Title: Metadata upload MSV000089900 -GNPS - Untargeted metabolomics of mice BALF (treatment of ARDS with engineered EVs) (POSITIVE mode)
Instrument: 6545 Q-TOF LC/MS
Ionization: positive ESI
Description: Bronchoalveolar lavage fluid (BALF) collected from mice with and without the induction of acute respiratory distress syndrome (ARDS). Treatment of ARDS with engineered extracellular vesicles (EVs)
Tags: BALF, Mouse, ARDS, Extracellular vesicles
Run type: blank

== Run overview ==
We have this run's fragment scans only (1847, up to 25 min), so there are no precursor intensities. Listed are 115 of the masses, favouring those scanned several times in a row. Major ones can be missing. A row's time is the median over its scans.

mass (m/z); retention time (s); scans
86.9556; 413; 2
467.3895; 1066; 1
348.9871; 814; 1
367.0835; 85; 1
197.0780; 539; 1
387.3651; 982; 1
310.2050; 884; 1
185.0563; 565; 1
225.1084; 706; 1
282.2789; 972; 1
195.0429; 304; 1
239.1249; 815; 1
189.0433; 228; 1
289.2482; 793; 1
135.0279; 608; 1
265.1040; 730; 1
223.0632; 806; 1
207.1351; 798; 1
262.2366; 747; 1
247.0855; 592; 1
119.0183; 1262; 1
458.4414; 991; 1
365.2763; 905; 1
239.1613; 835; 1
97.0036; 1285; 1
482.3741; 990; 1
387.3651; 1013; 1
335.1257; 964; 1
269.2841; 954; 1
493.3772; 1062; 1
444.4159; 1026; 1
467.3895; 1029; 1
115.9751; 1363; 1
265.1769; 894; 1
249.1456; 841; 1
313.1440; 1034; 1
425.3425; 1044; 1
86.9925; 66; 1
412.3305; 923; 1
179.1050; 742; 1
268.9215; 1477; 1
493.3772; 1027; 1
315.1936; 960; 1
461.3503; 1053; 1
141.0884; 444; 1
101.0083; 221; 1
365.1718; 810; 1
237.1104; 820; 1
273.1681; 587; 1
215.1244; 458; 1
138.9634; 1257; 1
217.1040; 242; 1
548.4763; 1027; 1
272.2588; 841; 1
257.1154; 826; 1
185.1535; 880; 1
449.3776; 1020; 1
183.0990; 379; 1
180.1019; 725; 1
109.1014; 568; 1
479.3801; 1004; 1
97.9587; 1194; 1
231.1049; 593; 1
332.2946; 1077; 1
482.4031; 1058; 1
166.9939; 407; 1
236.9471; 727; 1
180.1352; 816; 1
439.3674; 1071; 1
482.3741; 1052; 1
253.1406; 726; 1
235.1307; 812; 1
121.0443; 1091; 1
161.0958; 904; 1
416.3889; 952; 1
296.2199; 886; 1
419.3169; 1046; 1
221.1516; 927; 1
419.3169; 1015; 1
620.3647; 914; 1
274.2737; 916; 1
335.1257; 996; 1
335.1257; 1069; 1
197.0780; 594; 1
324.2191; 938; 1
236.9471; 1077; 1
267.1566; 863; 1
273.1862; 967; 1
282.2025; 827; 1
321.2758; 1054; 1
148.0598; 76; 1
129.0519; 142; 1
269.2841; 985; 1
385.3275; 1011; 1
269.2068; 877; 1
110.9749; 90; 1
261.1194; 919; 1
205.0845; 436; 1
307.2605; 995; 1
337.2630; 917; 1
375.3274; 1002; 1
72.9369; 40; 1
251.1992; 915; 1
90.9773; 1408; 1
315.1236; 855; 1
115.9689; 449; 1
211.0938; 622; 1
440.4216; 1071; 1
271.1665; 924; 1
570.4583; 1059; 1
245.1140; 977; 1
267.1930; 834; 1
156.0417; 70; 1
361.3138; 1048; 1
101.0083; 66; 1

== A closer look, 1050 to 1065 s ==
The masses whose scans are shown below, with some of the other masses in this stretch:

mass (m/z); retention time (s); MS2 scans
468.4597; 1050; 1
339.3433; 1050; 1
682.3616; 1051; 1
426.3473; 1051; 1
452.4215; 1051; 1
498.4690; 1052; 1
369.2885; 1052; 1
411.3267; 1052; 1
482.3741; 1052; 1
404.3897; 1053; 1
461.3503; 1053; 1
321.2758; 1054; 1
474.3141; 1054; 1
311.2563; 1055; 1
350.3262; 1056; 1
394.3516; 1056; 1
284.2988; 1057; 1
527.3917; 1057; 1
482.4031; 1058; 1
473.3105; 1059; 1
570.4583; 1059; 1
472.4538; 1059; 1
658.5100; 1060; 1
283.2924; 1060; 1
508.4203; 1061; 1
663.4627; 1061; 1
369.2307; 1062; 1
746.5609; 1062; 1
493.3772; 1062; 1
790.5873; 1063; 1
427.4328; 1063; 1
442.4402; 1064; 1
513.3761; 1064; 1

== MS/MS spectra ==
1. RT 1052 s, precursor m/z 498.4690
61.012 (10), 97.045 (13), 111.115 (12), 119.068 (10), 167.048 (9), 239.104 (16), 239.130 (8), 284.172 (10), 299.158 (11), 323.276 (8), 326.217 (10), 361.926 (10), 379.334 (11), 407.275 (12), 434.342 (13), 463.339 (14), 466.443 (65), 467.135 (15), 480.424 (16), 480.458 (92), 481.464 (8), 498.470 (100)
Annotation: Formula candidates: C34H60NO+, score 0.70; C31H64NOS+, score 0.08. If right, neutral C34H59NO, [M+H]+. If C34H60NO+: fragment formulas: 480.458 C34H58N+, 466.443 C33H56N+, 111.115 C8H15+. Precursor loses H2O to 480.458, CH4O to 466.443.

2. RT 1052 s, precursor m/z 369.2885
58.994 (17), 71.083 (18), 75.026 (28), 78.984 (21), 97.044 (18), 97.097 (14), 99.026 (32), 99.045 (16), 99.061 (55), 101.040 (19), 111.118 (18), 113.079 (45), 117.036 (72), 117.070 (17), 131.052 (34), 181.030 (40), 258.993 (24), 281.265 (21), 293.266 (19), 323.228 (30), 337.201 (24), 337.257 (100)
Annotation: No confident match or formula.

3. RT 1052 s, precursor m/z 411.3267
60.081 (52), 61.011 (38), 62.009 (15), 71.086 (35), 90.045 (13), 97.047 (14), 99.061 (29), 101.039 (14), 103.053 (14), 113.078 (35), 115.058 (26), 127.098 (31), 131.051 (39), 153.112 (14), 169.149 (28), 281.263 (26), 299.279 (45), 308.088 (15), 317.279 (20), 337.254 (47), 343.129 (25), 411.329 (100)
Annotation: Unknown.

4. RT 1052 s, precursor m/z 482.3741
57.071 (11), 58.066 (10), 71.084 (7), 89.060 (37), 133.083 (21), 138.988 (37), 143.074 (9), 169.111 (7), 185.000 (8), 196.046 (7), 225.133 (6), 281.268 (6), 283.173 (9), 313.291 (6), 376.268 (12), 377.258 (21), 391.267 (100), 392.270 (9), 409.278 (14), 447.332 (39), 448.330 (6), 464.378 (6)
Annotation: Best ion formula, uncertain: C24H52NO8+. The call may need more than this one scan. Much of the strong signal is not assigned to this ion.

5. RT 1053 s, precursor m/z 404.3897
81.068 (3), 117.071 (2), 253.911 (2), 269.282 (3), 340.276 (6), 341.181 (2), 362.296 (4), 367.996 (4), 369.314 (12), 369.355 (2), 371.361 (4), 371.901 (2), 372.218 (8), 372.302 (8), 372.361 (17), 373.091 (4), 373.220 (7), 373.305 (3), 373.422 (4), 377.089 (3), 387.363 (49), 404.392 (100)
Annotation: Best ion formula, uncertain: C27H50NO+.
Structure candidates for C27H49NO [M+H]+, most likely first:
  CC(C)CCCC(C)C1CCC2C3CC(N)C4CC(O)CCC4(C)C3CCC12C (0.38)
  CC(C)CCCC(C)C1CCC2C3C(N)CC4CC(O)CCC4(C)C3CCC12C (0.10)
  not listed (0.52)
Peak formulas, by exact mass:
  404.392: C27H50NO+ (precursor)
  387.363: C27H47O+ (NH3 lost)
  372.361: C26H46N+ (CH4O lost)
  369.355: C27H45+ (H2O + NH3 lost)
  269.282: C18H37O+
  117.071: C9H9+
  81.068: C6H9+

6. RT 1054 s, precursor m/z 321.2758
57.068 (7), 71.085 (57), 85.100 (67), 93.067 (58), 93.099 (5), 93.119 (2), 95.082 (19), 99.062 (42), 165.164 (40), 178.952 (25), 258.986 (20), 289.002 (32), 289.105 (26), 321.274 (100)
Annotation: Unassigned.

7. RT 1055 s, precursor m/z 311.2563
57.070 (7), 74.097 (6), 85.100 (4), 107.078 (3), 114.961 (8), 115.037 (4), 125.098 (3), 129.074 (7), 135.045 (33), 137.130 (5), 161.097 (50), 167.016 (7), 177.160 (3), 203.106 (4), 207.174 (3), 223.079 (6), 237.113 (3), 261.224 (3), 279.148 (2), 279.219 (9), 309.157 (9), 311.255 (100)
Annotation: Not annotated.

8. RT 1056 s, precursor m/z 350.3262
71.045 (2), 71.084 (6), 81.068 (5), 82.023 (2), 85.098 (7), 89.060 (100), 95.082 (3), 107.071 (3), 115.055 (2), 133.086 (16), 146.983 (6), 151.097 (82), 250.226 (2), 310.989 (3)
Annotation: Likely 2-[2-(2-tridecoxyethoxy)ethoxy]ethanol, CCCCCCCCCCCCCOCCOCCOCCO or a close isomer (C19H40O4, [M+NH4]+).
Peak formulas, by exact mass:
  151.097: C6H15O4+
  81.068: C6H9+
  71.084: C5H11+

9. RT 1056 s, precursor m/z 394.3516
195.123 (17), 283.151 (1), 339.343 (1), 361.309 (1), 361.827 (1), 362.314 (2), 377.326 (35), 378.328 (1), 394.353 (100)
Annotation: Best ion formula, uncertain: C21H48NO5+.
Structure candidates for C21H44O5 [M+NH4]+, most likely first:
  2-[2-[2-(2-tridecoxyethoxy)ethoxy]ethoxy]ethanol, CCCCCCCCCCCCCOCCOCCOCCOCCO (0.33)
  not listed (0.67)
Peak formulas, by exact mass:
  394.353: C21H48NO5+ (precursor)
  377.326: C21H45O5+ (NH3 lost)
  195.123: C8H19O5+

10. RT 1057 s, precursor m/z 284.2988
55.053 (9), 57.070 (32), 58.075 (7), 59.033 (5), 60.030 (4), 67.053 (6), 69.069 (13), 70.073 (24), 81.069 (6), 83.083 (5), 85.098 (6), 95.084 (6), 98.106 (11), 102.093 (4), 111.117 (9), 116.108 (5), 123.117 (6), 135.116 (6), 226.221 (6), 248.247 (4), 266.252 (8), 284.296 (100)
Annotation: No annotation.

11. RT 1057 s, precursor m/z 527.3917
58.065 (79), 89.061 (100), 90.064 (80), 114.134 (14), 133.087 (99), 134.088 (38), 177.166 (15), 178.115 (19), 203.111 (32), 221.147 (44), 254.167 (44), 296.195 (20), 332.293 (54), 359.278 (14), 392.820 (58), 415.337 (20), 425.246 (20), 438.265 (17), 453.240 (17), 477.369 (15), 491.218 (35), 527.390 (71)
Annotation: Unassigned.

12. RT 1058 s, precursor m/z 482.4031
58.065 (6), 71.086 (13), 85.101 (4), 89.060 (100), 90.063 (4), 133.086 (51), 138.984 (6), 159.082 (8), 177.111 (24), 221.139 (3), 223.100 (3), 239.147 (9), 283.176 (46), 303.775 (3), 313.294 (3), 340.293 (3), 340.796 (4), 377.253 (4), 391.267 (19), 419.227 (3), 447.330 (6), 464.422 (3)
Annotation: Likely formula C25H52O7 ([M+NH4]+, ion C25H56NO7+).
Structure candidates for C25H52O7 [M+NH4]+, most likely first:
  CCCCCCCCCCCCCOCCOCCOCCOCCOCCOCCO (0.13)
  CCCCCCCCCCCC(C)OCCOCCOCCOCCOCCOCCO (in silico) (0.07)
  not listed (0.80)
Peak formulas, by exact mass:
  283.176: C12H27O7+
  239.147: C10H23O6+
  159.082: C11H11O+
  85.101: C6H13+
  71.086: C5H11+

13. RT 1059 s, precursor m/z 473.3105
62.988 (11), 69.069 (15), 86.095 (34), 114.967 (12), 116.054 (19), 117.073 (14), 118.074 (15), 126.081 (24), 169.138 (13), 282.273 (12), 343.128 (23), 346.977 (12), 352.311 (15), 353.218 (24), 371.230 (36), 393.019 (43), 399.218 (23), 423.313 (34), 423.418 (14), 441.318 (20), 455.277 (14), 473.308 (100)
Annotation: Unassigned.

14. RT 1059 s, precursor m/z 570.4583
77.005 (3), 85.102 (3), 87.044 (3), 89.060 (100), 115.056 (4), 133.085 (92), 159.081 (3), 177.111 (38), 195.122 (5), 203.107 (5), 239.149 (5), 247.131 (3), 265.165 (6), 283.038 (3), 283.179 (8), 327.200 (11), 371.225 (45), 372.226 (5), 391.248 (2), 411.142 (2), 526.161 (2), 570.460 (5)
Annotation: Likely formula C29H60O9 ([M+NH4]+, ion C29H64NO9+).
Structure candidates for C29H60O9 [M+NH4]+, most likely first:
  CCCCCCCCCCCC(C)OCCOCCOCCOCCOCCOCCOCCOCCO (0.26)
  CCCCCCCCCCCCCOCCOCCOCCOCCOCCOCCOCCOCCO (0.14)
  CCCCCCCCCCC(CC)OCCOCCOCCOCCOCCOCCOCCOCCO (in silico) (0.04)
  CCCCCCC(CCCCCC)OCCOCCOCCOCCOCCOCCOCCOCCO (in silico) (0.03)
  not listed (0.53)
Peak formulas, by exact mass:
  570.460: C29H64NO9+ (precursor)
  371.225: C16H35O9+
  327.200: C14H31O8+
  265.165: C12H25O6+
  239.149: C10H23O6+
  203.107: C13H15O2+
  195.122: C8H19O5+
  177.111: C8H17O4+
  133.085: C6H13O3+
  115.056: C9H7+
  89.060: C4H9O2+

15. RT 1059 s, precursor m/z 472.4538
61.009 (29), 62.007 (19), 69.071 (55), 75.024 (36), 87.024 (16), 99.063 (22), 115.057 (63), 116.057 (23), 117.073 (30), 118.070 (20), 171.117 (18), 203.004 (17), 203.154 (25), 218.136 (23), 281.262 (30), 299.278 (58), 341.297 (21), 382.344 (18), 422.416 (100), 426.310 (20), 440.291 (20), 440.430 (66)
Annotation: Precursor loses CH4O to 440.430.

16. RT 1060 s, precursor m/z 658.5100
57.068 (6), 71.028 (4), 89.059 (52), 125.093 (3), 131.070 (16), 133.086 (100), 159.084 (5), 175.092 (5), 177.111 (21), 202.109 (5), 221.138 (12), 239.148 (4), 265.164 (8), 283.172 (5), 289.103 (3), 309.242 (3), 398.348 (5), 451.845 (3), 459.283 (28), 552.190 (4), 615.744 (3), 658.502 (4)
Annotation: Likely formula C33H68O11 ([M+NH4]+, ion C33H72NO11+).
Structure candidates for C33H68O11 [M+NH4]+, most likely first:
  CCCCCCCCCCCC(C)OCCOCCOCCOCCOCCOCCOCCOCCOCCOCCO (0.18)
  C13-Alcohol-10-ethoxylate, CCCCCCCCCCCCCOCCOCCOCCOCCOCCOCCOCCOCCOCCOCCO (0.11)
  not listed (0.71)
Peak formulas, by exact mass:
  459.283: C20H43O11+
  283.172: C19H23O2+
  265.164: C12H25O6+
  221.138: C10H21O5+
  202.109: C9H16NO4+
  177.111: C8H17O4+
  133.086: C6H13O3+
  131.070: C6H11O3+
  89.059: C4H9O2+
  57.068: C4H9+

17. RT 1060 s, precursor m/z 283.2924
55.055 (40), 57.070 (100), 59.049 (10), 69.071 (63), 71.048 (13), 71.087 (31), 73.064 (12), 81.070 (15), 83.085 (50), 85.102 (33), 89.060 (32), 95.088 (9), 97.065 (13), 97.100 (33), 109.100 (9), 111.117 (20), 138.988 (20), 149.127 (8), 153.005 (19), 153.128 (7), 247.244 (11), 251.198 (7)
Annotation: Not annotated.

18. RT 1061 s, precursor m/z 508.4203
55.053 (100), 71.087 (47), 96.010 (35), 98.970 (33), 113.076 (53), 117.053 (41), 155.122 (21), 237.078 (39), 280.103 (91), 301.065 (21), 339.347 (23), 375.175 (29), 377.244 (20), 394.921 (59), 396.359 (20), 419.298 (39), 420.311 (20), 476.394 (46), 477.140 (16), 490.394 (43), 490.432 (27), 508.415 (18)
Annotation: Best ion formula, uncertain: C27H58NO7+. This ion alone may not settle the call. Much of the strong signal is not assigned to this ion.

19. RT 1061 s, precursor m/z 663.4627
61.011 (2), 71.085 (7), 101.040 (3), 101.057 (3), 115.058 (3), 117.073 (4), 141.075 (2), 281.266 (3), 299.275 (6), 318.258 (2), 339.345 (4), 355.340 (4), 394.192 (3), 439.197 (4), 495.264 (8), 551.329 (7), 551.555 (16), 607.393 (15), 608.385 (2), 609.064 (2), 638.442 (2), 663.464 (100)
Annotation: Comes out with scan 16, and the two masses fit one molecule, C33H68O11, as [M+NH4]+ there and [M+Na]+ here. Going by this scan only: Precursor loses C4H8 to 607.393.

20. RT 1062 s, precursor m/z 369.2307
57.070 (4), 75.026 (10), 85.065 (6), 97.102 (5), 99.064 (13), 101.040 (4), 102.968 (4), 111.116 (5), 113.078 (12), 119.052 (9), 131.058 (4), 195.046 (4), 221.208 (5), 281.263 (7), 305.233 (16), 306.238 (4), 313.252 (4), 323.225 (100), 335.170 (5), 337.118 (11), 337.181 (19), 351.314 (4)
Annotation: Precursor loses CH2O2 to 323.225.

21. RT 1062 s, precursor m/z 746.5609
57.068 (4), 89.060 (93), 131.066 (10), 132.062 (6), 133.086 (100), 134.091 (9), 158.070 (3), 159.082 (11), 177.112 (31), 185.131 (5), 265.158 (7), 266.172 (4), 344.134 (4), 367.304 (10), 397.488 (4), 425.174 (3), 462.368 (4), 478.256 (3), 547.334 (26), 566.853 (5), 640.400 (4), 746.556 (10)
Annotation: Best ion formula, uncertain: C37H80NO13+.
Structure candidates for C37H76O13 [M+NH4]+, most likely first:
  CCCCCCCCCCCCCOCCOCCOCCOCCOCCOCCOCCOCCOCCOCCOCCOCCO (0.16)
  CCCCCCCCCCCC(C)OCCOCCOCCOCCOCCOCCOCCOCCOCCOCCOCCOCCO (in silico) (0.06)
  not listed (0.78)
Peak formulas, by exact mass:
  746.556: C37H80NO13+ (precursor)
  547.334: C24H51O13+
  265.158: C19H21O+
  185.131: C14H17+
  177.112: C8H17O4+
  159.082: C11H11O+
  133.086: C6H13O3+
  89.060: C4H9O2+

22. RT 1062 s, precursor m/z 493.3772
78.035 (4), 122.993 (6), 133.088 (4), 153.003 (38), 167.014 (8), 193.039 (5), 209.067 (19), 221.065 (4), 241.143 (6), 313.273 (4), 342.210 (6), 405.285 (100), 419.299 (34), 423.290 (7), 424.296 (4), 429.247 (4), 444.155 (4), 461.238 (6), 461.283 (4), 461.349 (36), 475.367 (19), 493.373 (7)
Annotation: Precursor loses H2O to 475.367, CH4O to 461.349.

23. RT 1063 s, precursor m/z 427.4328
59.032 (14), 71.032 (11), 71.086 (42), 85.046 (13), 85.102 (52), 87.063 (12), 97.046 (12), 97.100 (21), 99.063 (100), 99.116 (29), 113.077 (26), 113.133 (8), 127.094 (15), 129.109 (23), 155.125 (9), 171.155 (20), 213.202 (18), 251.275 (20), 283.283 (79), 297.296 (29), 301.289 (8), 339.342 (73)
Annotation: Unknown.

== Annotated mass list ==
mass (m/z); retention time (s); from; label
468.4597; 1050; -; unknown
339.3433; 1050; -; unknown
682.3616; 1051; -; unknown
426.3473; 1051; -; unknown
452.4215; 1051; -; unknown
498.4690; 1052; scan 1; unknown
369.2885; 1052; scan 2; unknown
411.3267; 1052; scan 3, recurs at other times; unknown (perhaps background, or a peak's tail)
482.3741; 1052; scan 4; tentatively C24H52NO8+ (the spectrum may be mixed)
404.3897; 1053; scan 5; tentatively C27H50NO+
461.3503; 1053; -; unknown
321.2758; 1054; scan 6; unknown
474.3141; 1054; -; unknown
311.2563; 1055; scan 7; unknown
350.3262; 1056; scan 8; likely 2-[2-(2-tridecoxyethoxy)ethoxy]ethanol or an isomer, C19H40O4 [M+NH4]+, usually a lab contaminant
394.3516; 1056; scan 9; tentatively C21H48NO5+
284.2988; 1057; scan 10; unknown
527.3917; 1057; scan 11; unknown
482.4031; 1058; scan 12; probably C25H52O7 [M+NH4]+
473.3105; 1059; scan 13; unknown
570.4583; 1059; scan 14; probably C29H60O9 [M+NH4]+
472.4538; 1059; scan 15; unknown
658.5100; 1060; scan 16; probably C33H68O11 [M+NH4]+
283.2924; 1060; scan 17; unknown
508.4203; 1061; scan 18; tentatively C27H58NO7+ (the spectrum may be mixed)
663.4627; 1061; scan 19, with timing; probably [M+Na]+ of the molecule that gives 658.5100 (C33H68O11)
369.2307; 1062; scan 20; unknown
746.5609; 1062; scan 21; tentatively C37H80NO13+
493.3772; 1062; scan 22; unknown
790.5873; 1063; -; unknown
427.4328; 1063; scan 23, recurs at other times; unknown (perhaps background, or a peak's tail)
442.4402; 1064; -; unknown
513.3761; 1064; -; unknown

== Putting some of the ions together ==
- At 1060 s, 2 masses probably come from one molecule, C33H68O11: 658.5100 [M+NH4]+ and 663.4627 [M+Na]+.